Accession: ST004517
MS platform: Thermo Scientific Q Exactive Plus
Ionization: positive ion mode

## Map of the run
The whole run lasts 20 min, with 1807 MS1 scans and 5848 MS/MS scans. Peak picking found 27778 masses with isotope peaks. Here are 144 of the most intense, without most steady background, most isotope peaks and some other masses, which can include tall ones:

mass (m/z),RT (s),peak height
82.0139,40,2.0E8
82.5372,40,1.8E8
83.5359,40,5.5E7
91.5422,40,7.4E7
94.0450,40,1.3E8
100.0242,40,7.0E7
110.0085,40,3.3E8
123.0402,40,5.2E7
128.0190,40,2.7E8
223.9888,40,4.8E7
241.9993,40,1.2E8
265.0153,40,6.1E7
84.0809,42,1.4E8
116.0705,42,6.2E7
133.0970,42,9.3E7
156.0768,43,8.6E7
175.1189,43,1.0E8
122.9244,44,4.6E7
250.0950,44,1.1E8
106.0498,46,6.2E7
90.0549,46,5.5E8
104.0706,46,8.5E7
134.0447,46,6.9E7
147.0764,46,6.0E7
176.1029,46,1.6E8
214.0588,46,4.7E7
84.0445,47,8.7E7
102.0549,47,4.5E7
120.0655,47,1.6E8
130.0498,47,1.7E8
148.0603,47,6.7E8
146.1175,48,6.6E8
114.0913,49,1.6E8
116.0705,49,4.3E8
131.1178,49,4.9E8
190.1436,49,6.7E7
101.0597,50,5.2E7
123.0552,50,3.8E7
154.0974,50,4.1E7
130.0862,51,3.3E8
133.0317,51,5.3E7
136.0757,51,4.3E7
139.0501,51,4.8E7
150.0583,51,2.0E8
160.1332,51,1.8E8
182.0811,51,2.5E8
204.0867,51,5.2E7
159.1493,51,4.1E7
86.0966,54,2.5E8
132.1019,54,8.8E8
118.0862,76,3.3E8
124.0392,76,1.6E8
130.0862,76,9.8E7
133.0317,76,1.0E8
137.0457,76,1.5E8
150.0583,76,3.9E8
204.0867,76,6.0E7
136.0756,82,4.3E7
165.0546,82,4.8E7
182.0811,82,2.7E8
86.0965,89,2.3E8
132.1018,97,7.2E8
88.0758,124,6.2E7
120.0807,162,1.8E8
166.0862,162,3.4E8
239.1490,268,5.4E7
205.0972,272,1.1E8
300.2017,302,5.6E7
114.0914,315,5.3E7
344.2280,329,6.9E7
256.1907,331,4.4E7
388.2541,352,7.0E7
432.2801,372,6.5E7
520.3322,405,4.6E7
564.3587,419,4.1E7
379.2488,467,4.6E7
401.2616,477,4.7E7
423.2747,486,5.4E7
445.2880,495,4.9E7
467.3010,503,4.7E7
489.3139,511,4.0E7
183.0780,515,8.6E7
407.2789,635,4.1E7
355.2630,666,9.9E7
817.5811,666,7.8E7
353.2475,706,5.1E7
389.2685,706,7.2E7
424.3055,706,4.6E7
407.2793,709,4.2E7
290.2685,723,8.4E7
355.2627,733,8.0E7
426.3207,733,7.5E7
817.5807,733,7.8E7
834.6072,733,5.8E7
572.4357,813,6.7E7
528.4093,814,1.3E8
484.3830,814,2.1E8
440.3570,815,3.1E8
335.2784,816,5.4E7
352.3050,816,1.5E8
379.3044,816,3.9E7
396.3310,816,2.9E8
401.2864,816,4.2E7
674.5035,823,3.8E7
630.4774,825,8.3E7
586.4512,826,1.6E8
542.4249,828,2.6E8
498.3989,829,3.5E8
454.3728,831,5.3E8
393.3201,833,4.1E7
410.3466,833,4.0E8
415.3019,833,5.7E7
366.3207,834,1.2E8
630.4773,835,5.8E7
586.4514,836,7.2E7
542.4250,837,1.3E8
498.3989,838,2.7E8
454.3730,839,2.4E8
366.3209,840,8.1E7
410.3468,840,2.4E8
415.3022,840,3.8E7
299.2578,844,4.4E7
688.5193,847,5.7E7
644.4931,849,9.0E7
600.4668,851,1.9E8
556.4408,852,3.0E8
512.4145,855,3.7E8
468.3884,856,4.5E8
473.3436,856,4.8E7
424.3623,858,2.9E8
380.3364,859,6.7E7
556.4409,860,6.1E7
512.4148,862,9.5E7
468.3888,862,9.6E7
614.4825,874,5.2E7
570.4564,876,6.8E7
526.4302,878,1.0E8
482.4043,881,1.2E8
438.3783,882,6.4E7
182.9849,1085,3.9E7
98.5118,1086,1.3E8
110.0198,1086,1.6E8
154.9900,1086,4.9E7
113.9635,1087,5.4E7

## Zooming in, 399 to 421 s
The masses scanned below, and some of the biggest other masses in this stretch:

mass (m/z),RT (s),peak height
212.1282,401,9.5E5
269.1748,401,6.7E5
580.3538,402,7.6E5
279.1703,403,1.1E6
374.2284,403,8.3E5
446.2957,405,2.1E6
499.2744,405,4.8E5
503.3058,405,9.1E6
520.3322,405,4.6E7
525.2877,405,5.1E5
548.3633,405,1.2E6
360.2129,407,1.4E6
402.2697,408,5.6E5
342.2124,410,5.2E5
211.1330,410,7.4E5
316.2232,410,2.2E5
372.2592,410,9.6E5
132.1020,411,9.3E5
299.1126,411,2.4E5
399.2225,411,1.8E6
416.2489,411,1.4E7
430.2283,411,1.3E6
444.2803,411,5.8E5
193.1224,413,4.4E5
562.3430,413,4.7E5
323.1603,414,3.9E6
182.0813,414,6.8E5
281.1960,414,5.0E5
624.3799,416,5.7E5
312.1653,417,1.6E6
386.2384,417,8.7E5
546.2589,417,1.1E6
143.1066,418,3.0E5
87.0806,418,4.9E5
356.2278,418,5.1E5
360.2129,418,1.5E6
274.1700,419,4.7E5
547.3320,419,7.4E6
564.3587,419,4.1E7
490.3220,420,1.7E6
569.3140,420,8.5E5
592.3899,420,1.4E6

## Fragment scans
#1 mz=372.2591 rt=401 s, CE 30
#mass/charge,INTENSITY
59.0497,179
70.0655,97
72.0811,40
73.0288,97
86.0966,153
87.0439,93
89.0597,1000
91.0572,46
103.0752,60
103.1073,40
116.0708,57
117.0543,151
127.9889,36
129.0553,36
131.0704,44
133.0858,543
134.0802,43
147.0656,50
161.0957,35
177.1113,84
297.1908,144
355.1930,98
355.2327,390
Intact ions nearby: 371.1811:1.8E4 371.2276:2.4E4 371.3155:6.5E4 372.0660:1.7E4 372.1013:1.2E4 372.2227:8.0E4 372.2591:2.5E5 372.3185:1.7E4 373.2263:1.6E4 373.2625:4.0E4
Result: C16H38NO8+; most likely C16H34O8 as [M+NH4]+. No structure assigned. Class: Organooxygen compounds.
Annotated peaks:
  355.2327 C16H35O8+ (loss of NH3)
  297.1908 C13H29O7+ (loss of C3H9NO)
  177.1113 C8H17O4+
  147.0656 C6H11O4+
  131.0704 C6H11O3+
  117.0543 C5H9O3+
  103.0752 C5H11O2+
  89.0597 C4H9O2+
  87.0439 C4H7O2+
  73.0288 C3H5O2+
  59.0497 C3H7O+
Chance of each structure for C16H34O8 [M+NH4]+:
  COCCOCCOCCOCCOCCOCCOCCOC (0.08)
  CC(O)COC(C)COCCOCCOCCOCCOCCO (in silico) (0.06)
  OCCCOCCOCCOCCOCCOCCOCCCO (0.04)
  none of these (0.82)

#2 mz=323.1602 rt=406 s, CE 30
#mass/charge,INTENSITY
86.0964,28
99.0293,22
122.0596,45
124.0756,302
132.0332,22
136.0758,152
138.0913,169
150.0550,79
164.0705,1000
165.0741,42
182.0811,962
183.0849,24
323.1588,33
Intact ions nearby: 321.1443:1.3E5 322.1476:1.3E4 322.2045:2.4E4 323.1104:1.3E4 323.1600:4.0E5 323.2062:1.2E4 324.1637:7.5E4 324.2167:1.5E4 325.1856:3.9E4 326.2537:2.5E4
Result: Best ion formula, uncertain: C16H23N2O5+.
Annotated peaks:
  323.1588 precursor
  182.0811 C9H12NO3+ (loss of C7H11NO2)
  164.0705 C9H10NO2+ (loss of C7H13NO3)
  150.0550 C8H8NO2+ (loss of C8H15NO3)
  138.0913 C8H12NO+ (loss of C8H11NO4)
  136.0758 C8H10NO+ (loss of C8H13NO4)
  124.0756 C7H10NO+ (loss of C9H13NO4)
  122.0596 C7H8NO+

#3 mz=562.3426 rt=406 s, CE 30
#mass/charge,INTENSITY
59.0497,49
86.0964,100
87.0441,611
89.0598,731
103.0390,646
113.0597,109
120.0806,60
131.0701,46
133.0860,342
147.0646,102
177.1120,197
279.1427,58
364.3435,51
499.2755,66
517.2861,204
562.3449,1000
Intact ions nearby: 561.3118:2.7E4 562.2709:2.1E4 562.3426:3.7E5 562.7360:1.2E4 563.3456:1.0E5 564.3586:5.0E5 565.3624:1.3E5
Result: C24H52NO13+; most likely C24H48O13 as [M+NH4]+. No structure assigned. Class: Carboxylic acids and derivatives.
Annotated peaks:
  562.3449 precursor
  517.2861 C22H45O13+ (loss of C2H7N)
  499.2755 C22H43O12+
  279.1427 C12H23O7+
  177.1120 C8H17O4+
  147.0646 C6H11O4+
  131.0701 C6H11O3+
  113.0597 C6H9O2+
  103.0390 C4H7O3+
  89.0598 C4H9O2+
  87.0441 C4H7O2+
  59.0497 C3H7O+
Chance of each structure for C24H48O13 [M+NH4]+:
  CCOC(=O)COCCOCCOCCOCCOCCOCCOCCOCCOCCOCCO (in silico) (0.19)
  COC(=O)CCOCCOCCOCCOCCOCCOCCOCCOCCOCCOCCO (0.03)
  none of these (0.78)

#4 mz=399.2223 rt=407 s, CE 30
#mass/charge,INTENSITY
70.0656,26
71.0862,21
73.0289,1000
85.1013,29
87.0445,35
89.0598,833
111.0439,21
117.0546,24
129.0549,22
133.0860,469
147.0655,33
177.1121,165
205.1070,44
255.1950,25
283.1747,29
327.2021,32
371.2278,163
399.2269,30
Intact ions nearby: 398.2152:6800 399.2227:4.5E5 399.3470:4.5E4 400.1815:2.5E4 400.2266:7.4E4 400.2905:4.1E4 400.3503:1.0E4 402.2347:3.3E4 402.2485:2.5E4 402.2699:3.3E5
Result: C17H35O10+; most likely C17H34O10 as [M+H]+. No structure assigned.
Annotated peaks:
  399.2269 precursor
  371.2278 C16H35O9+ (loss of CO)
  205.1070 C9H17O5+ (loss of C8H18O5)
  177.1121 C8H17O4+
  89.0598 C4H9O2+
  73.0289 C3H5O2+
Chance of each structure for C17H34O10 [M+H]+:
  O=COCCOCCOCCOCCOCCOCCOCCOCCO (in silico) (0.17)
  O=C(O)CCOCCOCCOCCOCCOCCOCCOCCO (0.15)
  none of these (0.68)

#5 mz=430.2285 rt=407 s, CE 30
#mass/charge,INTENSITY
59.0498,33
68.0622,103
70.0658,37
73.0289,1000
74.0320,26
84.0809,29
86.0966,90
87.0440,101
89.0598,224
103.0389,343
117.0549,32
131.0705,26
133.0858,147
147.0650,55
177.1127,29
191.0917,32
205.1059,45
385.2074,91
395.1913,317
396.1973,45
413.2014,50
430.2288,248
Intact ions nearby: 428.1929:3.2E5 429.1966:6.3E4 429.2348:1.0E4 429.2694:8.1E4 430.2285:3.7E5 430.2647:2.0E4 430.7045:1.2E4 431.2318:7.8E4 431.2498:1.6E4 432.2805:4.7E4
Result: Best ion formula, uncertain: C17H36NO11+. Class: Carboxylic acids and derivatives.
Annotated peaks:
  430.2288 precursor
  413.2014 C17H33O11+ (loss of NH3)
  395.1913 C17H31O10+ (loss of H2O + NH3)
  385.2074 C16H33O10+ (loss of CH3NO)
  147.0650 C6H11O4+
  103.0389 C4H7O3+
  89.0598 C4H9O2+
  87.0440 C4H7O2+
  73.0289 C3H5O2+

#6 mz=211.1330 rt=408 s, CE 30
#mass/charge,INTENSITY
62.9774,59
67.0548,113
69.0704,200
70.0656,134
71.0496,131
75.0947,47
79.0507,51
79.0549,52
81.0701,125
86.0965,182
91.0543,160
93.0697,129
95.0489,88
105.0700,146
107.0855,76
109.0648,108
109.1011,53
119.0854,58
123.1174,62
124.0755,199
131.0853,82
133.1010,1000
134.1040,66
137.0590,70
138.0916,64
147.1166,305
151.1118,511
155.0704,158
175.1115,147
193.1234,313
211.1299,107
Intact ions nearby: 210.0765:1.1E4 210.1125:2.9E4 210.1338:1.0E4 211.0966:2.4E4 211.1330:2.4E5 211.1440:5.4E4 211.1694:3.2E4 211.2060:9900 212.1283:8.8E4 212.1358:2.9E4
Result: Losses from the precursor: H2O to 193.1234, C4H8 to 155.0704, C2H4O2 to 151.1118, CH2O2 + H2O to 147.1166. Small ions: 155.0704 C8H11O3+, 151.1118 C10H15O+, 147.1166 C11H15+, 138.0916 C8H12NO+, 123.1174 C9H15+, 119.0854 C9H11+, 109.1011 C8H13+, 109.0648 C7H9O+, 107.0855 C8H11+, 105.0700 C8H9+, 93.0697 C7H9+, 91.0543 C7H7+, 86.0965 C5H12N+, 81.0701 C6H9+, 79.0549 C6H7+, 71.0496 C4H7O+, 69.0704 C5H9+, 67.0548 C5H7+. Formula: undetermined. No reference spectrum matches.

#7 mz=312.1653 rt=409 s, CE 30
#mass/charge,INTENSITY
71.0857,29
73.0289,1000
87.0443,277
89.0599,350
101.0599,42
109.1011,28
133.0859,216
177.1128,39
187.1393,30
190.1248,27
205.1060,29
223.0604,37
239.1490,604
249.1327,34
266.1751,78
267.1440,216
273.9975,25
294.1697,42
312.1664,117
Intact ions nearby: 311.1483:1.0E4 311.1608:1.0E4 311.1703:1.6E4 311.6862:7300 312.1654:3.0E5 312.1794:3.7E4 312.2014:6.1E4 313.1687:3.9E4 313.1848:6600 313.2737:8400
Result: The ion is C12H26NO8+. Class: Carboxylic acids and derivatives.
Annotated peaks:
  312.1664 precursor
  267.1440 C11H23O7+ (loss of CH3NO)
  239.1490 C10H23O6+ (loss of C2H3NO2)
  101.0599 C5H9O2+
  89.0599 C4H9O2+
  87.0443 C4H7O2+
  73.0289 C3H5O2+

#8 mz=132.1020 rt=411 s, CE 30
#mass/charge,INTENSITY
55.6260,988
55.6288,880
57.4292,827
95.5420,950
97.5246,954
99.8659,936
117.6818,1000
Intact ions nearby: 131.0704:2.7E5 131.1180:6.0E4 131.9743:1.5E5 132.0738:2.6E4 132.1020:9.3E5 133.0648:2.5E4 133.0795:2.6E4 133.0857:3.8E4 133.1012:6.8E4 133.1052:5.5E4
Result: The ion is C6H14NO2+. This scan alone may not settle the call. Much of the strong signal is not assigned to this ion.

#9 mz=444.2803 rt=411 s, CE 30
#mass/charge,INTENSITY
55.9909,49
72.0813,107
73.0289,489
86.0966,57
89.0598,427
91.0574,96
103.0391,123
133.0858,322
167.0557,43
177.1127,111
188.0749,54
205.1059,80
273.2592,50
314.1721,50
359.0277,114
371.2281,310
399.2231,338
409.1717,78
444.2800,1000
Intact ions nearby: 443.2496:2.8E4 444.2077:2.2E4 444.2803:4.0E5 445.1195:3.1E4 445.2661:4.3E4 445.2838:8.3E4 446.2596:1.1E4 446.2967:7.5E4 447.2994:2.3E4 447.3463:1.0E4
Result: The ion is C19H42NO10+. This scan alone may not settle the call.
Annotated peaks:
  444.2800 precursor
  399.2231 C17H35O10+ (loss of C2H7N)
  371.2281 C16H35O9+ (loss of C3H7NO)
  314.1721 C16H26O6+•
  177.1127 C8H17O4+
  167.0557 C5H11O6+
  103.0391 C4H7O3+
  89.0598 C4H9O2+
  73.0289 C3H5O2+

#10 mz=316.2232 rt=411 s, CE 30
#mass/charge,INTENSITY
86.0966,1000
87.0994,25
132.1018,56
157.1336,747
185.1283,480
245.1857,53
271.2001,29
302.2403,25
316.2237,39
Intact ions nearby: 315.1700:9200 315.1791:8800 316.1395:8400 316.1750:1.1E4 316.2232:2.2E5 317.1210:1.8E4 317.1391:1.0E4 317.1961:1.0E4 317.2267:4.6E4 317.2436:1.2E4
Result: C15H30N3O4+; most likely C15H29N3O4 as [M+H]+. No structure assigned.
Annotated peaks:
  316.2237 precursor
  245.1857 C12H25N2O3+ (loss of C3H5NO)
  185.1283 C9H17N2O2+ (loss of C6H13NO2)
  157.1336 C8H17N2O+ (loss of C7H13NO3)
  132.1018 C6H14NO2+ (loss of C9H16N2O2)
  86.0966 C5H12N+
Chance of each structure for C15H29N3O4 [M+H]+:
  Ala-Ile-Ile, CCC(C)C(NC(=O)C(NC(=O)C(C)N)C(C)CC)C(=O)O (0.08)
  Ala-Ile-Leu, CCC(C)C(NC(=O)C(C)N)C(=O)NC(CC(C)C)C(=O)O (0.06)
  Ala-Leu-Ile, CCC(C)C(NC(=O)C(CC(C)C)NC(=O)C(C)N)C(=O)O (0.05)
  Ala-Leu-Leu, CC(C)CC(NC(=O)C(CC(C)C)NC(=O)C(C)N)C(=O)O (0.03)
  none of these (0.78)

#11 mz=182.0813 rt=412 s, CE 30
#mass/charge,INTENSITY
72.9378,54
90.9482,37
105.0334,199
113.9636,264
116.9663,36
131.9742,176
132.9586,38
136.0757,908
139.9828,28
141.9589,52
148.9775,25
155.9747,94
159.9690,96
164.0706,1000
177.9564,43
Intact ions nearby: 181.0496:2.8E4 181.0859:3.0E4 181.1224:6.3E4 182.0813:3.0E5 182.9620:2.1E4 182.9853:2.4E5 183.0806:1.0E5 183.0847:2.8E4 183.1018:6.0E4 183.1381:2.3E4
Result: Comes out with scan 2, whose fragments include this mass, so it may be a piece broken off in the ion source. Going by this scan only: C9H12NO3+; most likely C9H11NO3 as [M+H]+. No structure assigned.
Annotated peaks:
  164.0706 C9H10NO2+ (loss of H2O)
  136.0757 C8H10NO+ (loss of CH2O2)
  105.0334 C7H5O+ (loss of C2H7NO2)

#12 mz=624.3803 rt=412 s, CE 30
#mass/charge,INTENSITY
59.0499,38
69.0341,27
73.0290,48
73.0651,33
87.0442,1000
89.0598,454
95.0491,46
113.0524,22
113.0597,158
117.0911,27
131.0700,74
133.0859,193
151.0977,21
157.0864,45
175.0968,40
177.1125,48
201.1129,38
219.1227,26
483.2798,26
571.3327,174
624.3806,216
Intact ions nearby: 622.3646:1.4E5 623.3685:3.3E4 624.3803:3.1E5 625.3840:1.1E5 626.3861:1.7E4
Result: Small ions: 113.0597 C6H9O2+, 89.0598 C4H9O2+, 87.0442 C4H7O2+. Formula: undetermined. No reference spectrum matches.

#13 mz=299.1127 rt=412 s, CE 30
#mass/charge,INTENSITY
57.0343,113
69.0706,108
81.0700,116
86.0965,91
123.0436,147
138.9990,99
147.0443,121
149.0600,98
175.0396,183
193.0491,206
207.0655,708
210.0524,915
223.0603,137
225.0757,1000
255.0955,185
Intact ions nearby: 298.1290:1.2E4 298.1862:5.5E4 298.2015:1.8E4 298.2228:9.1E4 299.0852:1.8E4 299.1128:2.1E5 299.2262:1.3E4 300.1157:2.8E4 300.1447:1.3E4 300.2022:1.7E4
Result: C14H19O7+; most likely C14H18O7 as [M+H]+. No structure assigned.
Annotated peaks:
  225.0757 C11H13O5+ (loss of C3H6O2)
  223.0603 C11H11O5+ (loss of C3H8O2)
  210.0524 C10H10O5+•
  207.0655 C11H11O4+ (loss of C3H8O3)
  193.0491 C10H9O4+ (loss of C4H10O3)
  149.0600 C9H9O2+ (loss of C5H10O5)
  147.0443 C9H7O2+ (loss of C5H12O5)
  123.0436 C7H7O2+ (loss of C7H12O5)
  81.0700 C6H9+
  69.0706 C5H9+
  57.0343 C3H5O+
Chance of each structure for C14H18O7 [M+H]+:
  COc1cc(C=CC(=O)O)cc(OC)c1OCC(O)CO (in silico) (0.05)
  COc1cc(C=CC(=O)O)cc(OC)c1OC(CO)CO (in silico) (0.05)
  none of these (0.90)

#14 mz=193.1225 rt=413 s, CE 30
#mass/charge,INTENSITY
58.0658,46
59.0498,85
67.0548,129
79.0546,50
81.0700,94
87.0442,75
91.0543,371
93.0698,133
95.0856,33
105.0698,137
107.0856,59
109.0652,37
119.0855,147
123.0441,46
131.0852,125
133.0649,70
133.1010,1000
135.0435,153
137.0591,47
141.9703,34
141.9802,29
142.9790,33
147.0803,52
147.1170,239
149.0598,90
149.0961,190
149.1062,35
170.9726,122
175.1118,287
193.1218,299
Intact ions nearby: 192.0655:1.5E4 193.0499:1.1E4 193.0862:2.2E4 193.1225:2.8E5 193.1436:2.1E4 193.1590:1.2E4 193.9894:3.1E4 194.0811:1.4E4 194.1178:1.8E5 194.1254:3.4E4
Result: The ion is C12H17O2+.
Annotated peaks:
  193.1218 precursor
  175.1118 C12H15O+ (loss of H2O)
  149.0961 C10H13O+ (loss of C2H4O)
  149.0598 C9H9O2+ (loss of C3H8)
  147.1170 C11H15+ (loss of CH2O2)
  147.0803 C10H11O+ (loss of C2H6O)
  137.0591 C8H9O2+ (loss of C4H8)
  135.0435 C8H7O2+ (loss of C4H10)
  133.0649 C9H9O+ (loss of C3H8O)
  131.0852 C10H11+ (loss of C2H6O2)
  123.0441 C7H7O2+ (loss of C5H10)
  119.0855 C9H11+ (loss of C3H6O2)
  107.0856 C8H11+ (loss of C4H6O2)
  105.0698 C8H9+ (loss of C4H8O2)
  93.0698 C7H9+ (loss of C5H8O2)
  91.0543 C7H7+ (loss of C5H10O2)
  87.0442 C4H7O2+ (loss of C8H10)
  81.0700 C6H9+ (loss of C6H8O2)
  79.0546 C6H7+ (loss of C6H10O2)
  67.0548 C5H7+ (loss of C7H10O2)
  59.0498 C3H7O+ (loss of C9H10O)
Chance of each structure:
  Jasmonic acid, CCC=CCC1C(=O)CCC1CC(=O)O as [M+H-H2O]+ (0.25)
  3a,4,5,5a,6,7,8,9b-octahydro-3H-benzo[g][1]benzofuran-2-one, O=C1CC2CCC3CCCC=C3C2O1 as [M+H]+ (0.08)
  none of these (0.67)

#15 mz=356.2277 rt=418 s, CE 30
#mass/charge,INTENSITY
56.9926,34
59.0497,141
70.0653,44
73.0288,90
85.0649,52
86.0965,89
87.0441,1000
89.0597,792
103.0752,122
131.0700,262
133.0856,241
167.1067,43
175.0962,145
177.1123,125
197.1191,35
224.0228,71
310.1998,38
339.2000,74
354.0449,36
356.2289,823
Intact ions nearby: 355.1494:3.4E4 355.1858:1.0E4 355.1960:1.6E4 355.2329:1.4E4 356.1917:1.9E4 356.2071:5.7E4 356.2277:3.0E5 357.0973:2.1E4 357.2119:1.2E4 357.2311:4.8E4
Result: The ion is C15H34NO8+.
Annotated peaks:
  356.2289 precursor
  339.2000 C15H31O8+ (loss of NH3)
  177.1123 C8H17O4+ (loss of C7H17NO4)
  175.0962 C8H15O4+
  167.1067 C10H15O2+
  131.0700 C6H11O3+
  103.0752 C5H11O2+
  89.0597 C4H9O2+
  87.0441 C4H7O2+
  85.0649 C5H9O+
  73.0288 C3H5O2+
  59.0497 C3H7O+

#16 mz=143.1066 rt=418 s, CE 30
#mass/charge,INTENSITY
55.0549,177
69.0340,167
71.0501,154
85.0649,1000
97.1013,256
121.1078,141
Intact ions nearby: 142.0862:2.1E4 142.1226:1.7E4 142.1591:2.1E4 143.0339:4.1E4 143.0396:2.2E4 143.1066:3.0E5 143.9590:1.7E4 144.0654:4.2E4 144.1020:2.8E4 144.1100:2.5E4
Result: C8H15O2+; most likely C8H14O2 as [M+H]+. No structure assigned.
Annotated peaks:
  97.1013 C7H13+ (loss of CH2O2)
  85.0649 C5H9O+ (loss of C3H6O)
  71.0501 C4H7O+ (loss of C4H8O)
  69.0340 C4H5O+ (loss of C4H10O)
  55.0549 C4H7+ (loss of C4H8O2)
Chance of each structure for C8H14O2 [M+H]+:
  6-hydroxyoct-3-en-2-one, CCC(O)CC=CC(C)=O (0.07)
  6-Methylheptan-2,4-dione, CC(=O)CC(=O)CC(C)C (0.03)
  none of these (0.90)

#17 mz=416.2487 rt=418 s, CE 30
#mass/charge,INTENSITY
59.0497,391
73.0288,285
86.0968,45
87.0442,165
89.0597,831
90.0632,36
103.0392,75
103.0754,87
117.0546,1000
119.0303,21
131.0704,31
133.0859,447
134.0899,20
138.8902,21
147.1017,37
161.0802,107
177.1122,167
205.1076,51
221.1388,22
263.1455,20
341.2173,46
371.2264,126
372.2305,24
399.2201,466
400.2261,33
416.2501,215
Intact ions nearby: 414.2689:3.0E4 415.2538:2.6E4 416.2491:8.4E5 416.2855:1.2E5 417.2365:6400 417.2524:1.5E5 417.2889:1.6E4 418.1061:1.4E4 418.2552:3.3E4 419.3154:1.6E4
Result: Elutes with scan 4, and the two masses fit one molecule, C17H34O10, as [M+H]+ there and [M+NH4]+ here. That would make the ion C17H38NO10+.
Annotated peaks:
  416.2501 precursor
  371.2264 C16H35O9+ (loss of CH3NO)
  341.2173 C15H33O8+ (loss of C2H5NO2)
  205.1076 C9H17O5+
  177.1122 C8H17O4+
  161.0802 C7H13O4+
  117.0546 C5H9O3+
  103.0754 C5H11O2+
  103.0392 C4H7O3+
  89.0597 C4H9O2+
  87.0442 C4H7O2+
  73.0288 C3H5O2+
  59.0497 C3H7O+
Chance of each structure for C17H34O10 [M+NH4]+:
  COC(=O)COCCOCCOCCOCCOCCOCCOCCO (0.21)
  O=COCCOCCOCCOCCOCCOCCOCCOCCO (in silico) (0.10)
  O=C(O)CCOCCOCCOCCOCCOCCOCCOCCO (0.05)
  none of these (0.64)

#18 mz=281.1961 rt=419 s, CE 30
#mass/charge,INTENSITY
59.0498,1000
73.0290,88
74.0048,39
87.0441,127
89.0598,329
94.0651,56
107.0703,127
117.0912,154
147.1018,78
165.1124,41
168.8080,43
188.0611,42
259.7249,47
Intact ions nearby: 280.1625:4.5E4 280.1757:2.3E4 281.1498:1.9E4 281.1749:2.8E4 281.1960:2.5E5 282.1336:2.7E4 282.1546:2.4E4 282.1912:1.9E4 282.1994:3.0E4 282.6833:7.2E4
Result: C13H29O6+; most likely C13H28O6 as [M+H]+. No structure assigned.
Annotated peaks:
  165.1124 C7H17O4+ (loss of C6H12O2)
  147.1018 C7H15O3+ (loss of C6H14O3)
  117.0912 C6H13O2+ (loss of C7H16O4)
  107.0703 C4H11O3+ (loss of C9H18O3)
  89.0598 C4H9O2+ (loss of C9H20O4)
  87.0441 C4H7O2+
  73.0290 C3H5O2+
  59.0498 C3H7O+
Chance of each structure for C13H28O6 [M+H]+:
  COCC(O)COC(C)COC(C)COC(C)CO (0.35)
  none of these (0.65)

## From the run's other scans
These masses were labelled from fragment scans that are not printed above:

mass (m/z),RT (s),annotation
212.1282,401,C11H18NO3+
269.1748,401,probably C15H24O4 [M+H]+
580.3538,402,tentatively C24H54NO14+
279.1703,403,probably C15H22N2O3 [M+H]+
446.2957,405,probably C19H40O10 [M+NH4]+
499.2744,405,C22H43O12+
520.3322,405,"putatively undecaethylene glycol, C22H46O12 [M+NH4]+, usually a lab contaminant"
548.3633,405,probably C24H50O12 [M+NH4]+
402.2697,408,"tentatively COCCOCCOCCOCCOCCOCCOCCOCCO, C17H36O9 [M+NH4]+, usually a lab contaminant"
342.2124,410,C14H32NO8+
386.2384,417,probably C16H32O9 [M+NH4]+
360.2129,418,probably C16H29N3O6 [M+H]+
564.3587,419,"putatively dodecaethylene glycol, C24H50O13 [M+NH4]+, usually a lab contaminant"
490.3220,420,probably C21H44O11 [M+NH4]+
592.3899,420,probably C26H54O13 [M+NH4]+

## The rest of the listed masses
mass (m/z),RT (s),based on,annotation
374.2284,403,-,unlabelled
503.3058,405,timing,"probably [M+H]+ of the molecule that gives 520.3322 (putatively undecaethylene glycol), usually a lab contaminant"
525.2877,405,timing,"probably [M+Na]+ of the molecule that gives 520.3322 (putatively undecaethylene glycol), usually a lab contaminant"
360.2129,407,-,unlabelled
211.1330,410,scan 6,unlabelled
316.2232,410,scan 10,probably C15H29N3O4 [M+H]+
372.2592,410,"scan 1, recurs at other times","probably C16H34O8 [M+NH4]+ (perhaps background, or a peak's tail)"
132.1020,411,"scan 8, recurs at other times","probably C6H14NO2+ (the spectrum may be mixed) (perhaps background, or a peak's tail)"
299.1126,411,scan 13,probably C14H18O7 [M+H]+
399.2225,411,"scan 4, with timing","probably [M+H]+ of the molecule that gives 416.2489 (C17H34O10), in a PEG-type series, so probably a contaminant"
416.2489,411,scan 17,"probably C17H34O10 [M+NH4]+, in a PEG-type series, so probably a contaminant"
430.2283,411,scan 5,tentatively C17H36NO11+
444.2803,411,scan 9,probably C19H42NO10+
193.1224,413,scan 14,C12H17O2+
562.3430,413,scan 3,probably C24H48O13 [M+NH4]+
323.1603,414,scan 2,tentatively C16H23N2O5+
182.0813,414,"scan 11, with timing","C9H12NO3+, probably an in-source fragment of the molecule that gives 323.1603 (tentatively C16H23N2O5+)"
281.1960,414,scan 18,probably C13H28O6 [M+H]+
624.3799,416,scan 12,unlabelled
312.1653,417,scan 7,C12H26NO8+
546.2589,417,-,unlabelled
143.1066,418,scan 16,probably C8H14O2 [M+H]+
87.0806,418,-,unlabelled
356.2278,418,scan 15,C15H34NO8+
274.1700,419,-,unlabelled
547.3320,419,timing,"probably [M+H]+ of the molecule that gives 564.3587 (putatively dodecaethylene glycol), usually a lab contaminant"
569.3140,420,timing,"probably [M+Na]+ of the molecule that gives 564.3587 (putatively dodecaethylene glycol), usually a lab contaminant"

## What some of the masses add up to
- At 405 s, 3 masses probably come from one molecule, putatively undecaethylene glycol (C22H46O12), usually a lab contaminant: 520.3322 [M+NH4]+, 503.3058 [M+H]+ and 525.2877 [M+Na]+.
- At 411 s, 2 masses probably come from one molecule, C17H34O10, in a PEG-type series, so probably a contaminant: 416.2489 [M+NH4]+ and 399.2225 [M+H]+.
- At 419 s, 3 masses probably come from one molecule, putatively dodecaethylene glycol (C24H50O13), usually a lab contaminant: 564.3587 [M+NH4]+, 547.3320 [M+H]+ and 569.3140 [M+Na]+.